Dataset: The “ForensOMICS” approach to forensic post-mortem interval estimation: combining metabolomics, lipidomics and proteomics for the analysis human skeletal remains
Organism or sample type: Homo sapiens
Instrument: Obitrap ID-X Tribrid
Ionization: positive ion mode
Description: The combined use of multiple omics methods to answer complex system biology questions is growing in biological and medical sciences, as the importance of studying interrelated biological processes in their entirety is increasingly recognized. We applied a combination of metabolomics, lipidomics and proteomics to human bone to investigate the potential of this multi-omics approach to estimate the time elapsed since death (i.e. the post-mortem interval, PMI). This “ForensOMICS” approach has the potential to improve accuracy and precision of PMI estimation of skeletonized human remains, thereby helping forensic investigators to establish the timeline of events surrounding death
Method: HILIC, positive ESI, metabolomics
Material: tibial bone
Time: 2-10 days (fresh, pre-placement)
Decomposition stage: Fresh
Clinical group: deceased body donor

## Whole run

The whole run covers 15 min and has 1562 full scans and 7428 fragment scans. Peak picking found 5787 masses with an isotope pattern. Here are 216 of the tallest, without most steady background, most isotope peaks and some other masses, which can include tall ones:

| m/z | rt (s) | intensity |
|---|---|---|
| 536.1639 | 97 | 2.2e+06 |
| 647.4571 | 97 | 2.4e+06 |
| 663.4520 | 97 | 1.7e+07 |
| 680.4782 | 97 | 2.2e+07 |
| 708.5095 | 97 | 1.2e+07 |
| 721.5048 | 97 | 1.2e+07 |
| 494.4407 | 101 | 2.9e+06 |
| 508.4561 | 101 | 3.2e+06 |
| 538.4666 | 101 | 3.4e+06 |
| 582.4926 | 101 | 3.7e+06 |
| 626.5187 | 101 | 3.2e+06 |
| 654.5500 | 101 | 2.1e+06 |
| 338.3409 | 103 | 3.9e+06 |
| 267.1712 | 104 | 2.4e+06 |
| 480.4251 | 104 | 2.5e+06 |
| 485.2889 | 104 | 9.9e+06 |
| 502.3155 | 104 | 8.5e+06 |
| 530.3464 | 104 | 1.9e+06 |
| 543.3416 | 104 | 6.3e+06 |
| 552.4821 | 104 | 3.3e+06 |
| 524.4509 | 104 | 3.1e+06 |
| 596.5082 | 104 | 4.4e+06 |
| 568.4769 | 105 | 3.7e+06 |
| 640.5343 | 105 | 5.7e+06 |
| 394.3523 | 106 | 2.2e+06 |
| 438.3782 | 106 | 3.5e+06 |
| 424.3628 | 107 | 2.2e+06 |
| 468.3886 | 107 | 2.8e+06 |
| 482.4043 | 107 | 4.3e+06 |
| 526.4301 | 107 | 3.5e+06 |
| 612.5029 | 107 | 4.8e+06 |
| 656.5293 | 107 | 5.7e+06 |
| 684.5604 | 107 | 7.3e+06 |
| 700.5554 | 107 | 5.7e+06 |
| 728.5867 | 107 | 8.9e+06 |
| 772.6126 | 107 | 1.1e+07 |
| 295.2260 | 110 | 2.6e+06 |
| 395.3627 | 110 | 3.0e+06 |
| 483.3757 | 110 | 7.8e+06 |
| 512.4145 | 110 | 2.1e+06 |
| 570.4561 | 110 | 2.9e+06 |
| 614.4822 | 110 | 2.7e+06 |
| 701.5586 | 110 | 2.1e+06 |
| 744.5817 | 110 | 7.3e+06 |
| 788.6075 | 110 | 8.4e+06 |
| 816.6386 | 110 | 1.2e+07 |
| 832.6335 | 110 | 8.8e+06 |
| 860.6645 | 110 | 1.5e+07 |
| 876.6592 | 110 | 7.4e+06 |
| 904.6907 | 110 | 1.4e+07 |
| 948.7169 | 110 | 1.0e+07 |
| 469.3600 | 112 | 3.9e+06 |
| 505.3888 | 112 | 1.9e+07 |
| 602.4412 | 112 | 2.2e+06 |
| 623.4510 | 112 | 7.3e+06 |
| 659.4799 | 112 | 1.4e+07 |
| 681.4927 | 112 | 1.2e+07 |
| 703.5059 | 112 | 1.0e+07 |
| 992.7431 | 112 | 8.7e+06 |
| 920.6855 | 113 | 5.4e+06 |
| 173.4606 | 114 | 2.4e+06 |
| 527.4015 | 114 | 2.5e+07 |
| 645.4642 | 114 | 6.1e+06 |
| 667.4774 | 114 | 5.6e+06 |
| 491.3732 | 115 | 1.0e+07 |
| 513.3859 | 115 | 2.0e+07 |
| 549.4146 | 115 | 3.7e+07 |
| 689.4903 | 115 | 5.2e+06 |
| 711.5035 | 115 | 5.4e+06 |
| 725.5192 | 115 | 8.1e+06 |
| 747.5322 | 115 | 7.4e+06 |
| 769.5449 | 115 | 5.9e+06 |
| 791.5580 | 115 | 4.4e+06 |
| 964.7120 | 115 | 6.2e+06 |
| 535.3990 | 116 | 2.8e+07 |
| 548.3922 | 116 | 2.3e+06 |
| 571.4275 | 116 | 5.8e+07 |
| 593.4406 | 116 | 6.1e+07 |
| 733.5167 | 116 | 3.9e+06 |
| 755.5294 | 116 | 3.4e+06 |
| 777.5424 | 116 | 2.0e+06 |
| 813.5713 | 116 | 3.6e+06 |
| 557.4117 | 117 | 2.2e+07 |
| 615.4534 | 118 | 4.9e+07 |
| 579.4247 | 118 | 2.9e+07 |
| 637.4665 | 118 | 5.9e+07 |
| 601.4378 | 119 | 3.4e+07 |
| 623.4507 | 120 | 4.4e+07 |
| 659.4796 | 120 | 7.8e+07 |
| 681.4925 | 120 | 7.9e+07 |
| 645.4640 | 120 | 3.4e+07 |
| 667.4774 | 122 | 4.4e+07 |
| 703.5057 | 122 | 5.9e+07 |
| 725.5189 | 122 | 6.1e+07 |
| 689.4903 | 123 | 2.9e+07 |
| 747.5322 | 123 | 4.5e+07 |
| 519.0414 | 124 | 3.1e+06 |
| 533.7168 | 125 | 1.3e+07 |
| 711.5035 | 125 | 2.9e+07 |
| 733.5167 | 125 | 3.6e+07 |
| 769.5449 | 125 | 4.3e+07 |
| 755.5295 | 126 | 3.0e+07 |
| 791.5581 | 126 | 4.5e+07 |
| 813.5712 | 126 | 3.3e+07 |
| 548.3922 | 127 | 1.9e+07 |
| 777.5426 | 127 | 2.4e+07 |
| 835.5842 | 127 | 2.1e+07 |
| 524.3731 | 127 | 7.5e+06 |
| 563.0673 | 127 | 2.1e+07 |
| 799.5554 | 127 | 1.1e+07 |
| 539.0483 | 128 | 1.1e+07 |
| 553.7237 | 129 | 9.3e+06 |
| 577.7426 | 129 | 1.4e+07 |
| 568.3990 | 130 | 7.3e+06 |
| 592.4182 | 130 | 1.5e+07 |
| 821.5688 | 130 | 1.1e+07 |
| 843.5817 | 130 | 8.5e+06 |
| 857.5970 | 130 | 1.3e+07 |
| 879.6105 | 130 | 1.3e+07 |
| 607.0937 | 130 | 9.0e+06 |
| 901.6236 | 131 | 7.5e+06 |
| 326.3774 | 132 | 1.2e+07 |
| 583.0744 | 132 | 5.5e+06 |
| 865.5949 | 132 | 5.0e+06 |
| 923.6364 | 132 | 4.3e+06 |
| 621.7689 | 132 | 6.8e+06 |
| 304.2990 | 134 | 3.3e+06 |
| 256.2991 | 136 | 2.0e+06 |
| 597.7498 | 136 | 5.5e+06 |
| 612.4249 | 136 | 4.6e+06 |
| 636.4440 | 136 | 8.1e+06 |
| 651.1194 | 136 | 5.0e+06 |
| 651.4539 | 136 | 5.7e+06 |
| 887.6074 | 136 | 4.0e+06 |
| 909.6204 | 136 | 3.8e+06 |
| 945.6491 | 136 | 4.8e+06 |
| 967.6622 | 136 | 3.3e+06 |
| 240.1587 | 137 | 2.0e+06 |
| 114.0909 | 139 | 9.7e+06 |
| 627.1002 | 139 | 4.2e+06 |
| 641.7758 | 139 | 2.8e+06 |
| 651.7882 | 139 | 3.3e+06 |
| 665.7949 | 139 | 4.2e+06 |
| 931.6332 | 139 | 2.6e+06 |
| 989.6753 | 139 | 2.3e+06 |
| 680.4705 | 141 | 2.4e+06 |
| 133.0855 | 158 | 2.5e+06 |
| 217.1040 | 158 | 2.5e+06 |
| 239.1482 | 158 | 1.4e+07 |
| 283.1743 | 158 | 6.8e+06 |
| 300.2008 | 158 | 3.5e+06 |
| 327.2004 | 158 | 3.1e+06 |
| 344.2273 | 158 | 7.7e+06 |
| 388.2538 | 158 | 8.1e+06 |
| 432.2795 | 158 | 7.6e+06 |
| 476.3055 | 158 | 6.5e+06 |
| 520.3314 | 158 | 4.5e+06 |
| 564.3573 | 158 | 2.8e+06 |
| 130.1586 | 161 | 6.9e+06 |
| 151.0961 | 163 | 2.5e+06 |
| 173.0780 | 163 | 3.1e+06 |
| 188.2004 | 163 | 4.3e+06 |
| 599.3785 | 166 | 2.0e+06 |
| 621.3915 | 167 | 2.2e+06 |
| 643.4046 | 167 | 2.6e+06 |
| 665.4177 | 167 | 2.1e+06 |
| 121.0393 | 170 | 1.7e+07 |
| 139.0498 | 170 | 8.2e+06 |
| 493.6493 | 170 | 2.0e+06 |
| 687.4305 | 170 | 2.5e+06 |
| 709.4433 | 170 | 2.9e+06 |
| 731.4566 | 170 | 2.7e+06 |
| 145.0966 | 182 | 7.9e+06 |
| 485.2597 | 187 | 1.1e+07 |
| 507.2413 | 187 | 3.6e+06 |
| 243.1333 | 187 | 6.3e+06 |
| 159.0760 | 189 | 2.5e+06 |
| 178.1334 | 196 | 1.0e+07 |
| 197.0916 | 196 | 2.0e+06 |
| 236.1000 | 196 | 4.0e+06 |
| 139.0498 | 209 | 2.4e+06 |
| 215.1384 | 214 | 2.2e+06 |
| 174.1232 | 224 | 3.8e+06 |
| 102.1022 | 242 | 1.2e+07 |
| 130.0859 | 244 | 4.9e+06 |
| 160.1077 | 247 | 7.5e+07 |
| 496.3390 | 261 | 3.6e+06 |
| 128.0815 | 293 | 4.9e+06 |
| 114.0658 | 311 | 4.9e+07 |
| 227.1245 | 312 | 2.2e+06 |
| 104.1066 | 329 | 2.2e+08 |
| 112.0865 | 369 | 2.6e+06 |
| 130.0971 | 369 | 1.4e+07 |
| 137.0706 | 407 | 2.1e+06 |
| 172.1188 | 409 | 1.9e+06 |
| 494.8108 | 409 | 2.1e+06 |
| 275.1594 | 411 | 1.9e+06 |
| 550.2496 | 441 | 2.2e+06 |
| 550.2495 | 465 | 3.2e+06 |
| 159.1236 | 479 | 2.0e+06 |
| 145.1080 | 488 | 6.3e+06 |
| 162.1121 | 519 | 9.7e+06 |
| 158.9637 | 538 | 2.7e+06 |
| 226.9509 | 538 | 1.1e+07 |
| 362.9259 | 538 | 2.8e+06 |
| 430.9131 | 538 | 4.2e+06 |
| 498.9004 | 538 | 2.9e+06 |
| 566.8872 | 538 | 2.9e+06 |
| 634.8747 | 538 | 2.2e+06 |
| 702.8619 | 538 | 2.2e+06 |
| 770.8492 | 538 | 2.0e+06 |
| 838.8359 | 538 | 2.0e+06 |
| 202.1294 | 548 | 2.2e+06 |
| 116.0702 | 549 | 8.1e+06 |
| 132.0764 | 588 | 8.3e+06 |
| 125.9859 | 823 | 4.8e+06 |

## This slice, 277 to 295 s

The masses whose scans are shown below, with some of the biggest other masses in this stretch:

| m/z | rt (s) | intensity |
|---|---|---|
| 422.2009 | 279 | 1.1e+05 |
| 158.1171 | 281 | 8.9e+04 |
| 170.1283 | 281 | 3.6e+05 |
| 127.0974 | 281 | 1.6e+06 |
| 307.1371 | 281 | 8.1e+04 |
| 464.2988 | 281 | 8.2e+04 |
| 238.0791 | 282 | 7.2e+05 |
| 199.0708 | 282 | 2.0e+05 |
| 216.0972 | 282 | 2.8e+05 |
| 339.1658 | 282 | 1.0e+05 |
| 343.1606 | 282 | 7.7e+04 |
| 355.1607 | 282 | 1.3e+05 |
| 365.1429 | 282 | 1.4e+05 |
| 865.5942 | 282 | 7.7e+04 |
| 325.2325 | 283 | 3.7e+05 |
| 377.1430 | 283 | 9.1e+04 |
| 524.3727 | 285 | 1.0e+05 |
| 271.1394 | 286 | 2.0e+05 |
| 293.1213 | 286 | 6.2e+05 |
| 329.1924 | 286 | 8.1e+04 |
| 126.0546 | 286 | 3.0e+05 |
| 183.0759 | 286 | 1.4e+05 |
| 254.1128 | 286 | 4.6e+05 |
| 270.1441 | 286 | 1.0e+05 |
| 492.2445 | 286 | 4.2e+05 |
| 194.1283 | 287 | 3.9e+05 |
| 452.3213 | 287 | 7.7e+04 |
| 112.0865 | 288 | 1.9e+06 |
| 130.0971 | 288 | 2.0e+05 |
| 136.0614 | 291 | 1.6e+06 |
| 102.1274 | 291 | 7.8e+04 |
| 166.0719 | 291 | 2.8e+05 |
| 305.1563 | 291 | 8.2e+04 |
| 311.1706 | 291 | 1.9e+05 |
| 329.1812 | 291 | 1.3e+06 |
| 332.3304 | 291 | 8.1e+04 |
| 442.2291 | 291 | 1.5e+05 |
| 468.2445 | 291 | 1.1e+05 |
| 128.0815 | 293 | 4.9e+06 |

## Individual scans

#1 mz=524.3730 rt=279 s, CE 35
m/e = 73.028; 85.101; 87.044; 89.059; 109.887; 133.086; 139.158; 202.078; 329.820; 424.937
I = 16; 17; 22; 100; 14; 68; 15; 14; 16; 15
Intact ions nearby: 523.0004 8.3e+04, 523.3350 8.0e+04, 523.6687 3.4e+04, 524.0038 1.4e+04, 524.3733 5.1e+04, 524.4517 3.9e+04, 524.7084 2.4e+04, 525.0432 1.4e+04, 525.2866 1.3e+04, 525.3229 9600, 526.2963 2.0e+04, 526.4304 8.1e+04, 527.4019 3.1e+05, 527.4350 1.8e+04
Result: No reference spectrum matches. No confident formula. The spectrum may be mixed.

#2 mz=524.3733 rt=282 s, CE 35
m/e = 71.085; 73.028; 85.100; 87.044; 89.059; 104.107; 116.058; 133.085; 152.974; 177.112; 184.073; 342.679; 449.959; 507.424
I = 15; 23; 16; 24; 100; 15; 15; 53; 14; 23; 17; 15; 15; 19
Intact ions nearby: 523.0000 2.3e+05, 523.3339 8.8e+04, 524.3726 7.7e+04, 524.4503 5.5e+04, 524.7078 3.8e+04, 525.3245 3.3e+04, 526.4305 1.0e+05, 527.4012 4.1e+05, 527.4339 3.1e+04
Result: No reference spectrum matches. No confident formula. The spectrum may be mixed.

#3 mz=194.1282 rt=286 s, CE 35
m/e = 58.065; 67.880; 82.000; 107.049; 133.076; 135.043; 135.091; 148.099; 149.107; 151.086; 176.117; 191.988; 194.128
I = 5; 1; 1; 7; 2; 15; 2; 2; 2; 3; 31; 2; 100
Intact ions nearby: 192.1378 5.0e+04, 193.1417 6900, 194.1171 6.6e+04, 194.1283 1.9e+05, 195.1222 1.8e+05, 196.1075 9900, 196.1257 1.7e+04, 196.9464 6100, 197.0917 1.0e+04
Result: Fragments: 176.117 C10H14N3+, 151.086 C8H11N2O+, 107.049 C7H7O+, 58.065 C3H8N+. The ion is C10H16N3O+.

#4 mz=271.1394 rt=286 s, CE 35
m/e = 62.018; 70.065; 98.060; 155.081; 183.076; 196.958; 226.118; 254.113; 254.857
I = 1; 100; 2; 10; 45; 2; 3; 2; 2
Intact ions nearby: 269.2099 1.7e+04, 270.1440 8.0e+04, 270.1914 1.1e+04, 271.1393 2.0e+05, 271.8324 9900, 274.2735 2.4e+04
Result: Assigned product ions: 183.076 C8H11N2O3+, 155.081 C7H11N2O2+, 70.065 C4H8N+. Ion C11H19N4O4+, likely [M+H]+ of C11H18N4O4; structure open.
Chance of each structure for C11H18N4O4 [M+H]+: 0.11 CC(NC(=O)C1CCCN1C(=O)CNC=O)C(N)=O (in silico); 0.08 CC(NC(=O)CNC(=O)C1CCCN1C=O)C(N)=O (in silico); 0.81 none of these

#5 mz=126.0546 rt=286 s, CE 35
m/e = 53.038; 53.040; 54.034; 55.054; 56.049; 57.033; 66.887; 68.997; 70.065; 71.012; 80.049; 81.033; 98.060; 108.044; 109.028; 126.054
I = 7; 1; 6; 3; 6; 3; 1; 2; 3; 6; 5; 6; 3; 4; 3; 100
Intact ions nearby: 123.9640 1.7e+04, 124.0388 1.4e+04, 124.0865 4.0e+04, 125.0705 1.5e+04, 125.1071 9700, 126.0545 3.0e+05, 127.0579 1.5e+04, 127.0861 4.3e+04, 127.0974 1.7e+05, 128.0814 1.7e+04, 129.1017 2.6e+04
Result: Fragment formulas: 71.012 C3H3O2+, 54.034 C3H4N+, 53.038 C4H5+. Ion C6H8NO2+, likely [M+H]+ of C6H7NO2; structure open.
Chance of each structure for C6H7NO2 [M+H]+: 0.06 2-methyl-4H-1,4-oxazepin-5-one, CC1=CNC(=O)C=CO1; 0.04 Cc1occc(=O)c1N (in silico); 0.03 Cc1c(N)occc1=O (in silico); 0.87 none of these

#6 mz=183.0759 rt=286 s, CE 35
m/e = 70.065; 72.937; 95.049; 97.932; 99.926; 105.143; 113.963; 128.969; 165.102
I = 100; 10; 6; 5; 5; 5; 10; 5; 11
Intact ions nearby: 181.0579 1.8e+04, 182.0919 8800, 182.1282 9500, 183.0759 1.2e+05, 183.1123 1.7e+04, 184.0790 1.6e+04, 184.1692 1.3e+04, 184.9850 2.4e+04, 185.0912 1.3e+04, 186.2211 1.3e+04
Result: Comes out with scan 4, which has this ion among its fragments, so it may be a piece broken off in the ion source. From this scan alone: The ion is C8H11N2O3+.
Chance of each structure for C8H10N2O3 [M+H]+: 0.13 2-[(2S)-pyrrolidin-2-yl]-1,3-oxazole-4-carboxylic acid, O=C(O)c1coc(C2CCCN2)n1; 0.87 none of these

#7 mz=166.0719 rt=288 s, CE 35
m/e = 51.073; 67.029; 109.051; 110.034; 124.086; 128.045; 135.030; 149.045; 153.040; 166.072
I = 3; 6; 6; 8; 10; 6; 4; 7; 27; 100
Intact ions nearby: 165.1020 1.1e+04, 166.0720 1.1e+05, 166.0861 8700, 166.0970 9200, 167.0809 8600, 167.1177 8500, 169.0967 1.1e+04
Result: Ion C6H8N5O+, likely [M+H]+ of C6H7N5O; structure open.

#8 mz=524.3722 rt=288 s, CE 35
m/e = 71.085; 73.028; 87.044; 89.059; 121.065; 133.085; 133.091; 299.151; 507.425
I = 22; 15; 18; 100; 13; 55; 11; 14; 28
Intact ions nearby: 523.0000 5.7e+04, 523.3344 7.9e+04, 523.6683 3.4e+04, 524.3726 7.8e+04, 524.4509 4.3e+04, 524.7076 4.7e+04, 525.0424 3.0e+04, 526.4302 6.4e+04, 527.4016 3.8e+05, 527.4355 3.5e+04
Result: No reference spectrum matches. No confident formula. The spectrum may be mixed.

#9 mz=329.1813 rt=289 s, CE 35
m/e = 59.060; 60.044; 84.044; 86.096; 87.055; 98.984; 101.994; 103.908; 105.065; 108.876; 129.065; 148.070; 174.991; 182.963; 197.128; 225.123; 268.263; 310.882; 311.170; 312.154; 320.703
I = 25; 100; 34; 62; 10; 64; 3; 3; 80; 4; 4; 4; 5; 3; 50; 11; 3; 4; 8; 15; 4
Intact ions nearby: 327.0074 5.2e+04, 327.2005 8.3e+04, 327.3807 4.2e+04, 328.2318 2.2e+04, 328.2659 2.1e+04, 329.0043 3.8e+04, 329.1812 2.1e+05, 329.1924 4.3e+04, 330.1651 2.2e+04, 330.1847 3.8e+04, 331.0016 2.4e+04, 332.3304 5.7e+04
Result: Ion C14H25N4O5+, likely [M+H]+ of C14H24N4O5; structure open.
Chance of each structure for C14H24N4O5 [M+H]+: 0.15 CC(C)CC(NC(=O)C1CCC(=O)N1)C(=O)NC(CO)C(N)=O (in silico); 0.85 none of these

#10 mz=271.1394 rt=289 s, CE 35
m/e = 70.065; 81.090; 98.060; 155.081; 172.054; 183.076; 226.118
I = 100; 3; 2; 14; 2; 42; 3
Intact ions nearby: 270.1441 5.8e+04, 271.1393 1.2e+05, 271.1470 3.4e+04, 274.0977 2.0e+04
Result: Assigned product ions: 183.076 C8H11N2O3+, 155.081 C7H11N2O2+, 70.065 C4H8N+. Ion C11H19N4O4+, likely [M+H]+ of C11H18N4O4; structure open. Likely class: Carboxylic acids and derivatives.
Chance of each structure for C11H18N4O4 [M+H]+: 0.11 CC(NC(=O)C1CCCN1C(=O)CNC=O)C(N)=O (in silico); 0.08 CC(NC(=O)CNC(=O)C1CCCN1C=O)C(N)=O (in silico); 0.81 none of these

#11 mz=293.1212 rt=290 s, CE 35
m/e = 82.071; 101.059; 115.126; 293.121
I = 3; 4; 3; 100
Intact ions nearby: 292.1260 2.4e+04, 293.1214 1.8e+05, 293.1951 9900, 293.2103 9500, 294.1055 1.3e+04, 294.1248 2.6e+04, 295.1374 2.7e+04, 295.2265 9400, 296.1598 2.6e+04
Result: Comes out with scan 4, and together they fit one molecule, C11H18N4O4, as [M+H]+ there and [M+Na]+ here. That would make the ion C11H18N4NaO4+.

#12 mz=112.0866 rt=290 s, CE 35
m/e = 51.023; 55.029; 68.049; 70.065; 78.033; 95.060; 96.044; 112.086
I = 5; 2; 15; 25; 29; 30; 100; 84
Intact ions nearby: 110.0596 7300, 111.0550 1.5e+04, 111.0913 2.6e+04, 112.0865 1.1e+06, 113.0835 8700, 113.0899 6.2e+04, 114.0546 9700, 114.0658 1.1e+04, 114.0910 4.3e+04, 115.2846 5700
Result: Peaks explained: 95.060 C5H7N2+, 70.065 C4H8N+, 68.049 C4H6N+, 51.023 C4H3+. Ion C5H10N3+, likely [M+H]+ of C5H9N3; structure open.

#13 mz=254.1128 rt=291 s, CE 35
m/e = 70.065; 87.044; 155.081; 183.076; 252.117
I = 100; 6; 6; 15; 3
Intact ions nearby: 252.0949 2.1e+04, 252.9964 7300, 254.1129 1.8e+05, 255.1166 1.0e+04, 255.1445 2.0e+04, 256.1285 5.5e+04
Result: Elutes with scan 4, and the two masses fit one molecule, C11H18N4O4, as [M+H]+ there and [M+H-NH3]+ here. That would make the ion C11H16N3O4+.

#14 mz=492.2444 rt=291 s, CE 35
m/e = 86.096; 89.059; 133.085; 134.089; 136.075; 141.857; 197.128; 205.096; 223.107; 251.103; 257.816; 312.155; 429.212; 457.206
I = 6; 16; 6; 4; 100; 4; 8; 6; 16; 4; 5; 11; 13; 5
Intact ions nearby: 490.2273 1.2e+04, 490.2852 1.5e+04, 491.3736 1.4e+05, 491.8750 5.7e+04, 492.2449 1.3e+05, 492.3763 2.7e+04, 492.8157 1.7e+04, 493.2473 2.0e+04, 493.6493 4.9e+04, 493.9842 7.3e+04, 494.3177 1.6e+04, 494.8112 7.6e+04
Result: Tentative composition C23H34N5O7+.

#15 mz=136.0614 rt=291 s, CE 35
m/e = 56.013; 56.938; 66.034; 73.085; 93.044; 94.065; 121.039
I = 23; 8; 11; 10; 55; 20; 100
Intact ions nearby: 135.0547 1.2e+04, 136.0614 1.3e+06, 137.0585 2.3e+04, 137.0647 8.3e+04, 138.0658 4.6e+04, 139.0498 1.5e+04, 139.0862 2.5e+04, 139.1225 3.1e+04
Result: The ion is C5H6N5+.

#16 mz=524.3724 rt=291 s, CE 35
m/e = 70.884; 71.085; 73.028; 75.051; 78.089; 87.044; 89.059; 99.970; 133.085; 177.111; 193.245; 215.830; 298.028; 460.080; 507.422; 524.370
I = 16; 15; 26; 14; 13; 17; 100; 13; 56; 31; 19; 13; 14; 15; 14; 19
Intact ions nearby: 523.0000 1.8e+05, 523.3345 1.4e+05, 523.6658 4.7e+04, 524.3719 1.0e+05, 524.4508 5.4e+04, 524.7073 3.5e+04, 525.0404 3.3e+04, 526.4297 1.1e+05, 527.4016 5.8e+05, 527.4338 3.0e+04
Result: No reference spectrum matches. No confident formula.

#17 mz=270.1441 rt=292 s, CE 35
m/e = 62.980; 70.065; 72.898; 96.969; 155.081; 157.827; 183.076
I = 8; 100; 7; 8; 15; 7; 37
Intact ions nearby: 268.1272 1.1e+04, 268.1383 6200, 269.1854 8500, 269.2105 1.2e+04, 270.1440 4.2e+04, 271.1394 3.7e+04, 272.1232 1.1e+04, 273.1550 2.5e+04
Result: Assigned ions: 183.076 C8H11N2O3+, 155.081 C7H11N2O2+, 70.065 C4H8N+. Ion C12H20N3O4+, likely [M+H]+ of C12H19N3O4; structure open.

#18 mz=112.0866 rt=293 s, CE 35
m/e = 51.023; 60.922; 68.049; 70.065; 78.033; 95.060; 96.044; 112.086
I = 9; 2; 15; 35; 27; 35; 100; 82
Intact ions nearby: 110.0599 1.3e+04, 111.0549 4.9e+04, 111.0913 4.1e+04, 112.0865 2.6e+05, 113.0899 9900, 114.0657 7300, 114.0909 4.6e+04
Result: Fragments: 95.060 C5H7N2+, 70.065 C4H8N+, 68.049 C4H6N+, 51.023 C4H3+. The ion is C5H10N3+. May be an in-source fragment.

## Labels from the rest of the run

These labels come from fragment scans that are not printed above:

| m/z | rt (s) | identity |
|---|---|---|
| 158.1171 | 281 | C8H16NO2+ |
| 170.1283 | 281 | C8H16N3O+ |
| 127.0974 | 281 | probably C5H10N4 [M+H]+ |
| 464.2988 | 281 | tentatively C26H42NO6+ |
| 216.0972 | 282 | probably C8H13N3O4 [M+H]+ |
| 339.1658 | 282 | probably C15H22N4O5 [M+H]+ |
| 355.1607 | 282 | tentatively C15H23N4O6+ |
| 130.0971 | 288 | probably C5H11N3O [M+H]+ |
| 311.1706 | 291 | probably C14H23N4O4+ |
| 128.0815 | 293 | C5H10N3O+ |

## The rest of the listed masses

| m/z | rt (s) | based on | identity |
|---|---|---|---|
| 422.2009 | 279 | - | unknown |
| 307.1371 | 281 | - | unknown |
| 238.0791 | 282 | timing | probably [M+Na]+ of the molecule that gives 216.0972 (C8H13N3O4) |
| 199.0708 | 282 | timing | probably [M+H-NH3]+ of the molecule that gives 216.0972 (C8H13N3O4) |
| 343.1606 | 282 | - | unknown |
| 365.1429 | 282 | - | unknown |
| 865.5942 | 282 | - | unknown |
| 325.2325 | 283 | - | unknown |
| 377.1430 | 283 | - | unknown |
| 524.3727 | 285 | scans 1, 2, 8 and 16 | unknown |
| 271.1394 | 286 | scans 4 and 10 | probably C11H18N4O4 [M+H]+ |
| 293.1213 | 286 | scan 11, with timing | probably [M+Na]+ of the molecule that gives 271.1394 (C11H18N4O4) |
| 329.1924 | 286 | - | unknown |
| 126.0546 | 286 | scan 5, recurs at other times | probably C6H7NO2 [M+H]+ (perhaps background, or a peak's tail) |
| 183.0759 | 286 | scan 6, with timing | C8H11N2O3+, probably an in-source fragment of the molecule that gives 271.1394 (C11H18N4O4) |
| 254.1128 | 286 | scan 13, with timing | probably [M+H-NH3]+ of the molecule that gives 271.1394 (C11H18N4O4) |
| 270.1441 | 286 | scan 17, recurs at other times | probably C12H19N3O4 [M+H]+ (perhaps background, or a peak's tail) |
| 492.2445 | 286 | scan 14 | tentatively C23H34N5O7+ |
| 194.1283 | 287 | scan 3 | C10H16N3O+ |
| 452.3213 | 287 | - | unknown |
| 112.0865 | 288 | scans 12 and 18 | probably C5H9N3 [M+H]+ |
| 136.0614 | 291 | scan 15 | probably C5H6N5+ |
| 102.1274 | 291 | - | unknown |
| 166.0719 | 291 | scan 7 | probably C6H7N5O [M+H]+ |
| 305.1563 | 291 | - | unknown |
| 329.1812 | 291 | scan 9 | probably C14H24N4O5 [M+H]+ |
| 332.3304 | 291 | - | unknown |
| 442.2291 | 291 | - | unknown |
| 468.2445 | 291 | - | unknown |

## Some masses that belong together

- At 282 s, 3 masses probably come from one molecule, C8H13N3O4: 216.0972 [M+H]+, 238.0791 [M+Na]+ and 199.0708 [M+H-NH3]+.
- At 286 s, 4 masses probably come from one molecule, C11H18N4O4: 271.1394 [M+H]+, 293.1213 [M+Na]+, 254.1128 [M+H-NH3]+ and 183.0759 fragment.